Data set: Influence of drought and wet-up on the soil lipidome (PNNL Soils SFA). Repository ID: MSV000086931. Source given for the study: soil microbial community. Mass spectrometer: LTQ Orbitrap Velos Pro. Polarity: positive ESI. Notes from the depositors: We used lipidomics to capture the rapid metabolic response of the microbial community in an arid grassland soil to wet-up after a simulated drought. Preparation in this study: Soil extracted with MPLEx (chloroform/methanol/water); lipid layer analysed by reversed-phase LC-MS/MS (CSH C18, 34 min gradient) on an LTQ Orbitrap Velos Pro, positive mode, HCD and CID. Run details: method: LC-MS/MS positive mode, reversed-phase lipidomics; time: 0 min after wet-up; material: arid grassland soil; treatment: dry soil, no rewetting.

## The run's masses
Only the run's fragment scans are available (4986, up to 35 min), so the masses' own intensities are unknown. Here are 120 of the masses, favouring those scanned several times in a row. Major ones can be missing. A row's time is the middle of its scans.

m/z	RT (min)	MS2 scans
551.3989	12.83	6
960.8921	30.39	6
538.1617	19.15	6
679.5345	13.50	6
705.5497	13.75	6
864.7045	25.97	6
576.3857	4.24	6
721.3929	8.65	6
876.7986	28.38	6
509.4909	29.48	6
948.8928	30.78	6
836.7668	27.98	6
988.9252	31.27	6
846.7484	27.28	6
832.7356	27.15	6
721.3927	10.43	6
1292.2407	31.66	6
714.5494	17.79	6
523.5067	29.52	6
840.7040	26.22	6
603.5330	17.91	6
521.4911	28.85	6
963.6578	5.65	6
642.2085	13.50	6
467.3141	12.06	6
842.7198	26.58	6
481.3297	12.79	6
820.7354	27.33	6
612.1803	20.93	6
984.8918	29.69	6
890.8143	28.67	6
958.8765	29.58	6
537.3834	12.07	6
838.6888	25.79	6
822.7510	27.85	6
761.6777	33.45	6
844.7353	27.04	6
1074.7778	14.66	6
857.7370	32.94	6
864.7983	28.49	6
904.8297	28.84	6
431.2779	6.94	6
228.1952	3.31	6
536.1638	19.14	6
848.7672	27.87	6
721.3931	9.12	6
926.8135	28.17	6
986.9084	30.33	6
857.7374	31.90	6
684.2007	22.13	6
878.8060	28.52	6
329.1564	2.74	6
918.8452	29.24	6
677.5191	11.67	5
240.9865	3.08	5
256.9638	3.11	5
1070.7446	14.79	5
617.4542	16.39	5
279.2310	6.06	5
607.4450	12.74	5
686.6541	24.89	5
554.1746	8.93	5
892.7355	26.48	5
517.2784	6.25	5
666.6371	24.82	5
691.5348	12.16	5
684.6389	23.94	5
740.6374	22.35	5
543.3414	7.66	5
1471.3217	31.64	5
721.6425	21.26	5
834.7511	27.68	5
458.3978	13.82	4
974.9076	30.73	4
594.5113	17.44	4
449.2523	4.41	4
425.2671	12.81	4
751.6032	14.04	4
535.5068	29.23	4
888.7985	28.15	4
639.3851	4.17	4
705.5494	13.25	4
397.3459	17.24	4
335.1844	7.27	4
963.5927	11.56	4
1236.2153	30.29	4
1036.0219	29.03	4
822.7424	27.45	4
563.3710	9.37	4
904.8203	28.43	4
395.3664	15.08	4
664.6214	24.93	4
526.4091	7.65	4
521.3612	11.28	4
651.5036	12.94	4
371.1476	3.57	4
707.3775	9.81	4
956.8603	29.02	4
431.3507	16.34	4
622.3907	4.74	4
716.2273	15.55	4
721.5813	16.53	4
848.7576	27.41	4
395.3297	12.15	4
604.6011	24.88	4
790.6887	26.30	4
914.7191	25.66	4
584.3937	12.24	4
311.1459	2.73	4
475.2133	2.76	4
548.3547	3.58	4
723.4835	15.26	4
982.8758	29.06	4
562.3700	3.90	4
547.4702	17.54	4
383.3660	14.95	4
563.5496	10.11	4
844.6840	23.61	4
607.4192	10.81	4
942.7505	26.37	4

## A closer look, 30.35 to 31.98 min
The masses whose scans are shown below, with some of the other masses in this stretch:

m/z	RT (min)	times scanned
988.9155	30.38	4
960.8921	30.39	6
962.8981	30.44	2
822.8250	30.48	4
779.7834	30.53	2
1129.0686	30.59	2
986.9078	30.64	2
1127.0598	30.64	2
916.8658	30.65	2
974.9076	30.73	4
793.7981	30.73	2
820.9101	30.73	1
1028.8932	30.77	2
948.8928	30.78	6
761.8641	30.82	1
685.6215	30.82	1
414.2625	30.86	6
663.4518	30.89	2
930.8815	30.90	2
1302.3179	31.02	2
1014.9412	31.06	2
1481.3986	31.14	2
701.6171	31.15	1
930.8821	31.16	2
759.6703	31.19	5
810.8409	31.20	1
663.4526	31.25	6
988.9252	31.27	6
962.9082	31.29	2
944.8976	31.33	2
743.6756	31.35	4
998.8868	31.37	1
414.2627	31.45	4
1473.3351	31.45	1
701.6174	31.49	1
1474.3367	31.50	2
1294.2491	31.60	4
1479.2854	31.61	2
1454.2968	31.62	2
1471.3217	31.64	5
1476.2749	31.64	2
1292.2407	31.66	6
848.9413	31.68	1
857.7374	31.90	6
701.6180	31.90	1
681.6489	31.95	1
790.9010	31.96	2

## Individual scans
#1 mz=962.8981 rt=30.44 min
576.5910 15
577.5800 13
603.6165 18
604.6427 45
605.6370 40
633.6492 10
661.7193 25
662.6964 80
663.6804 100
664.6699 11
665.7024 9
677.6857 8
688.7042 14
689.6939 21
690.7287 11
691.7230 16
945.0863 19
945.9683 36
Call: Tentative composition C61H118NO6+. The selected precursor is its M+2 isotope peak.

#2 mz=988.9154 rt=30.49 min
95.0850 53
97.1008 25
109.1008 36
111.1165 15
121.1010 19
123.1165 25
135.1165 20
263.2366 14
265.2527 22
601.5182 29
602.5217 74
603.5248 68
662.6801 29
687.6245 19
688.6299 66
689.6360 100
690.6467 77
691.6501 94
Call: Tentative composition C63H120NO6+. The selected precursor is its M+2 isotope peak.

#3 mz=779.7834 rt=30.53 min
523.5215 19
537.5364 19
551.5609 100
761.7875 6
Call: Tentative composition C51H103O4+. A better scan would help confirm this. Some main peaks are unassigned, so the spectrum may be mixed.

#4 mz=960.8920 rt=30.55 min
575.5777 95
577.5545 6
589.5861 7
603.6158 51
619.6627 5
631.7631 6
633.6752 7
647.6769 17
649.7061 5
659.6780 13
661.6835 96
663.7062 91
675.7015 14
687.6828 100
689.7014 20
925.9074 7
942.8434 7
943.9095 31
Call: Tentative composition C61H118NO6+.

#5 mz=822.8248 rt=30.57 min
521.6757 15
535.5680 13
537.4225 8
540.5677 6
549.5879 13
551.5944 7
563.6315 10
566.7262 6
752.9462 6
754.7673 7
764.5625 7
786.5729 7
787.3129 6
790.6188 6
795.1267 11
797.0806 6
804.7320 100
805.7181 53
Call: Tentative composition C53H108NO4+. A better scan would help confirm this.

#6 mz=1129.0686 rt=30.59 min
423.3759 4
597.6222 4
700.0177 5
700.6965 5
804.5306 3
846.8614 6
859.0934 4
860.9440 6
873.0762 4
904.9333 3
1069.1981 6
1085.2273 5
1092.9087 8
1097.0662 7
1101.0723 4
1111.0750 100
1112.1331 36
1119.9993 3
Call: Tentative composition C73H140NO6+. The selected precursor is its M+2 isotope peak.

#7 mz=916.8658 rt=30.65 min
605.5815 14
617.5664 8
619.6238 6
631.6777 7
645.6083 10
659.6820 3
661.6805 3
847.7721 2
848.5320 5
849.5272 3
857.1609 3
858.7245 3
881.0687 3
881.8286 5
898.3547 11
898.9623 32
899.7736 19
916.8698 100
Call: Tentative composition C59H114NO5+. A better scan would help confirm this.

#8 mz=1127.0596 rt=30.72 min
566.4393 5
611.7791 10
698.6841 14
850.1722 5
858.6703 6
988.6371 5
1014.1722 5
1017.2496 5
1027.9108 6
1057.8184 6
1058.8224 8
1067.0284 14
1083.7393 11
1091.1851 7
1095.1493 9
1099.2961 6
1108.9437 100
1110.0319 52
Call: Tentative composition C73H140NO6+. A better scan would help confirm this.

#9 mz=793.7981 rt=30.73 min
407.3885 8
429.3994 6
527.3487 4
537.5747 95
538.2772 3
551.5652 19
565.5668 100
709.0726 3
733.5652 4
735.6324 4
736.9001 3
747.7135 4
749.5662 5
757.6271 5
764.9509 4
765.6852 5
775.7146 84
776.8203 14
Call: Tentative composition C52H105O4+. A better scan would help confirm this.

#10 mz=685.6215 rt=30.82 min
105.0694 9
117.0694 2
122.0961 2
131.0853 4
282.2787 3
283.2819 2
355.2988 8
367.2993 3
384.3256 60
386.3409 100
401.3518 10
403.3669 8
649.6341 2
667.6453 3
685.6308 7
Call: Tentative composition C44H81N2O3+. Confidence 0.67.
Annotated peaks: 105.0694 C8H9+; 355.2988 C25H39O+; 384.3256 C26H42NO+; 386.3409 C26H44NO+; 401.3518 C26H45N2O+; 403.3669 C26H47N2O+
Candidates for C44H80N2O3 [M+H]+, with the chance of each: CCCCCCCCCCCCCCCCCC(=O)NCc1cccc(CNC(=O)CCCCCCCCCCC(O)CCCCCC)c1, p=0.15; CCCCCCCCCCCCCCCCCC(=O)NCc1ccc(CNC(=O)CCCCCCCCCCC(O)CCCCCC)cc1 (in silico), p=0.04; not listed, p=0.81

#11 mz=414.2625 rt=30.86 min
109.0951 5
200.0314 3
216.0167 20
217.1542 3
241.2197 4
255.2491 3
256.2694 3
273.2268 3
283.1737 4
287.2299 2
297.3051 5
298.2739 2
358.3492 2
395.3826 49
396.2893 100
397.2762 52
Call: The ion is C25H36NO4+. A better scan would help confirm this. Some main peaks are unassigned, so the spectrum may be mixed.

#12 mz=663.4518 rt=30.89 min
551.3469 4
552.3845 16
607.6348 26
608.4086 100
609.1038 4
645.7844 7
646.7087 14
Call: The ion is C42H64O4P+. A better scan would help confirm this.

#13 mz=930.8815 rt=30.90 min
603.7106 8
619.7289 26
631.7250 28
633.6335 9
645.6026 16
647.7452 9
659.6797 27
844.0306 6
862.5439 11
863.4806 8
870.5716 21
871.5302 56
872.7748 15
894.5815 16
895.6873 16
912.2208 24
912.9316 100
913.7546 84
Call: Tentative composition C60H116NO5+. A better scan would help confirm this.

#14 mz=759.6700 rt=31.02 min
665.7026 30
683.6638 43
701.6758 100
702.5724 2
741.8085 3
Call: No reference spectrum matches. Ranked ion formulas (unconfirmed): C44H92N2O5P+ 0.09.

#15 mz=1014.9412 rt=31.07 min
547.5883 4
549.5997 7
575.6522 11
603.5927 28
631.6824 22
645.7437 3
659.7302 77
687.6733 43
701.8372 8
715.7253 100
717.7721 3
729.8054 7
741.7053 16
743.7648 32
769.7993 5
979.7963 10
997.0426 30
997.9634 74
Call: The ion is C65H124NO6+. A better scan would help confirm this.

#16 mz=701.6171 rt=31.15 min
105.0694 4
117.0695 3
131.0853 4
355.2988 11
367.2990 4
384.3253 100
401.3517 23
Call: Tentatively CCCCCCC(O)CCCCCCCCCCC(=O)NCc1cccc(CNC(=O)CCCCCCCCCCC(O)CCCCCC)c1 or a related isomer (C44H80N2O4, [M+H]+). Confidence 0.54. Class: Fatty Acyls.
Annotated peaks: 105.0694 C8H9+; 131.0853 C10H11+; 355.2988 C25H39O+; 384.3253 C26H42NO+; 401.3517 C26H45N2O+

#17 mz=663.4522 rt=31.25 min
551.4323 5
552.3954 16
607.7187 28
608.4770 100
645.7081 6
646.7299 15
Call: The ion is C42H64O4P+. A better scan would help confirm this.

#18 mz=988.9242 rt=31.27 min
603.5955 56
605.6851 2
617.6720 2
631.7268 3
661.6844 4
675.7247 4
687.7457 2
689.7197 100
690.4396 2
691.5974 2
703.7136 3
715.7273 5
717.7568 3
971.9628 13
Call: Tentative composition C63H122NO6+. A better scan would help confirm this.

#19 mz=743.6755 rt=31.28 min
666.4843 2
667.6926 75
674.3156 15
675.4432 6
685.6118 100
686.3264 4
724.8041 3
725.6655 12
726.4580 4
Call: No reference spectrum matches. Ranked ion formulas (unconfirmed): C44H92N2O4P+ 0.15. Neutral losses: H2O to 725.6655.

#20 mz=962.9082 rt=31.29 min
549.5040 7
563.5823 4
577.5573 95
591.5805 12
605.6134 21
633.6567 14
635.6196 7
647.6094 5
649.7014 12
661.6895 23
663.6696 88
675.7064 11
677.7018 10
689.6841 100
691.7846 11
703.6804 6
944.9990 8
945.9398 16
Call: Tentative composition C61H120NO6+.

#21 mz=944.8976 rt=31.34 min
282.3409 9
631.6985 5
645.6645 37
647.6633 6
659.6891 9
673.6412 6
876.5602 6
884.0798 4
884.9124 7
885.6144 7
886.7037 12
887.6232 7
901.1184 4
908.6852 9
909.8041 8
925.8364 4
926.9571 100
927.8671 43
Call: Tentative composition C61H118NO5+.

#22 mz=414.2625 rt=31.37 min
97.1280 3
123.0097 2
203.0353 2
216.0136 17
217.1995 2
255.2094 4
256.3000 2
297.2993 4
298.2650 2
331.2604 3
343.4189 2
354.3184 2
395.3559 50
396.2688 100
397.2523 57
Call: The ion is C25H36NO4+. A better scan would help confirm this. Some main peaks are unassigned, so the spectrum may be mixed.

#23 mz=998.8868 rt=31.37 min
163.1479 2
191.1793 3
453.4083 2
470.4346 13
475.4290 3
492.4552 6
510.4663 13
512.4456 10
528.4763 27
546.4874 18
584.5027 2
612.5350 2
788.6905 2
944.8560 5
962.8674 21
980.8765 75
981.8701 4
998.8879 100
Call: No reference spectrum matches. No formula scored well. Neutral losses: H2O to 980.8765, 2 H2O to 962.8674.

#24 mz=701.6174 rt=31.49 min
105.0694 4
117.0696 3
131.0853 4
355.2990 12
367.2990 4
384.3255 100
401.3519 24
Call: Tentatively CCCCCCC(O)CCCCCCCCCCC(=O)NCc1cccc(CNC(=O)CCCCCCCCCCC(O)CCCCCC)c1 or a related isomer (C44H80N2O4, [M+H]+). Confidence 0.54. Class: Fatty Acyls.
Annotated peaks: 105.0694 C8H9+; 131.0853 C10H11+; 355.2990 C25H39O+; 367.2990 C26H39O+; 384.3255 C26H42NO+; 401.3519 C26H45N2O+

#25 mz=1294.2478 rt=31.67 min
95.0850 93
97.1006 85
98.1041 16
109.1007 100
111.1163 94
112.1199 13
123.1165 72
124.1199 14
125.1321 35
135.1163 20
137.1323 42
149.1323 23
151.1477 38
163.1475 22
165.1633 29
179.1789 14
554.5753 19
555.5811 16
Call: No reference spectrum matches. No formula scored well. Fragments with one fitting formula: 165.1633 C12H21+, 163.1475 C12H19+, 151.1477 C11H19+, 149.1323 C11H17+, 137.1323 C10H17+, 135.1163 C10H15+, 125.1321 C9H17+, 123.1165 C9H15+, 111.1163 C8H15+, 109.1007 C8H13+, 97.1006 C7H13+, 95.0850 C7H11+.

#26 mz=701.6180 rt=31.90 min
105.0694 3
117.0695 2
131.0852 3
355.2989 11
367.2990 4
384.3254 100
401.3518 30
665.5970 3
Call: Tentatively CCCCCCC(O)CCCCCCCCCCC(=O)NCc1cccc(CNC(=O)CCCCCCCCCCC(O)CCCCCC)c1 or a related isomer (C44H80N2O4, [M+H]+). Confidence 0.53. Class: Fatty Acyls.
Annotated peaks: 355.2989 C25H39O+; 384.3254 C26H42NO+; 401.3518 C26H45N2O+

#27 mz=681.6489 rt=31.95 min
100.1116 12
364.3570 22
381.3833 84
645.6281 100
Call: Tentatively CCCCCCC(O)CCCCCCCCCCC(=O)NCCCCCCNC(=O)CCCCCCCCCCC(O)CCCCCC or a related isomer (C42H84N2O4, [M+H]+). Confidence 0.58. Class: Fatty Acyls.
Annotated peaks: 100.1116 C6H14N+; 364.3570 C24H46NO+; 381.3833 C24H49N2O+; 645.6281 C42H81N2O2+ (loss of 2 H2O)

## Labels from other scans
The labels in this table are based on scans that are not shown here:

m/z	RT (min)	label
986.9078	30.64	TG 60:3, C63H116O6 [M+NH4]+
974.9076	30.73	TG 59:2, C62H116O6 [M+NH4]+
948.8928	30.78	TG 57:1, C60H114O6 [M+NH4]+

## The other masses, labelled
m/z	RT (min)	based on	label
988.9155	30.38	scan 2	perhaps an isotope peak of C63H120NO6+
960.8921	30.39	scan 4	tentatively C61H118NO6+
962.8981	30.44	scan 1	perhaps an isotope peak of C61H118NO6+
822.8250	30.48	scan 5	tentatively C53H108NO4+
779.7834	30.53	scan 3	tentatively C51H103O4+ (the spectrum may be mixed)
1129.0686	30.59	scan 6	perhaps an isotope peak of C73H140NO6+
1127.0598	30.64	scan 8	tentatively C73H140NO6+
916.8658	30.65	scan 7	tentatively C59H114NO5+
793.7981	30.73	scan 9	tentatively C52H105O4+
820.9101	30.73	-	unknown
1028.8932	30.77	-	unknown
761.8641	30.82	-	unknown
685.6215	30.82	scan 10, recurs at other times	tentatively C44H81N2O3+ (perhaps background, or a peak's tail)
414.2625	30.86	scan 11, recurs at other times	probably C25H36NO4+ (the spectrum may be mixed) (perhaps background, or a peak's tail)
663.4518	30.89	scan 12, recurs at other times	probably C42H64O4P+ (perhaps background, or a peak's tail)
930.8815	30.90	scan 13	tentatively C60H116NO5+
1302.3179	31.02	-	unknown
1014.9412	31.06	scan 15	probably C65H124NO6+
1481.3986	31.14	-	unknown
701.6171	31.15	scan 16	tentatively CCCCCCC(O)CCCCCCCCCCC(=O)NCc1cccc(CNC(=O)CCCCCCCCCCC(O)CCCCCC)c1 or an isomer, C44H80N2O4 [M+H]+, usually a lab contaminant
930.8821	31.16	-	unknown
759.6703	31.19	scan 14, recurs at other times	unknown (perhaps background, or a peak's tail)
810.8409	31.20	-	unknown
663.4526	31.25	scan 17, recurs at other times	probably C42H64O4P+ (perhaps background, or a peak's tail)
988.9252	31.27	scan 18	tentatively C63H122NO6+
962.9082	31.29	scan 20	tentatively C61H120NO6+
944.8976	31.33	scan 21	tentatively C61H118NO5+
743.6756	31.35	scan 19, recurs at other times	unknown (perhaps background, or a peak's tail)
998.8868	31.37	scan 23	unknown
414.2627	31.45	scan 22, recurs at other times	probably C25H36NO4+ (the spectrum may be mixed) (perhaps background, or a peak's tail)
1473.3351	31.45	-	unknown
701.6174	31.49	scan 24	tentatively CCCCCCC(O)CCCCCCCCCCC(=O)NCc1cccc(CNC(=O)CCCCCCCCCCC(O)CCCCCC)c1 or an isomer, C44H80N2O4 [M+H]+, usually a lab contaminant
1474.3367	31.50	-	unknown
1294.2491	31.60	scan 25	unknown
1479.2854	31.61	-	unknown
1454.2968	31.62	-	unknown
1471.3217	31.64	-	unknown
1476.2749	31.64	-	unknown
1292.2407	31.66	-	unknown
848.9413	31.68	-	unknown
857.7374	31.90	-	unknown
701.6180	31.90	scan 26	tentatively CCCCCCC(O)CCCCCCCCCCC(=O)NCc1cccc(CNC(=O)CCCCCCCCCCC(O)CCCCCC)c1 or an isomer, C44H80N2O4 [M+H]+, usually a lab contaminant
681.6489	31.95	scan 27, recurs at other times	tentatively CCCCCCC(O)CCCCCCCCCCC(=O)NCCCCCCNC(=O)CCCCCCCCCCC(O)CCCCCC or an isomer, C42H84N2O4 [M+H]+, usually a lab contaminant (perhaps background, or a peak's tail)
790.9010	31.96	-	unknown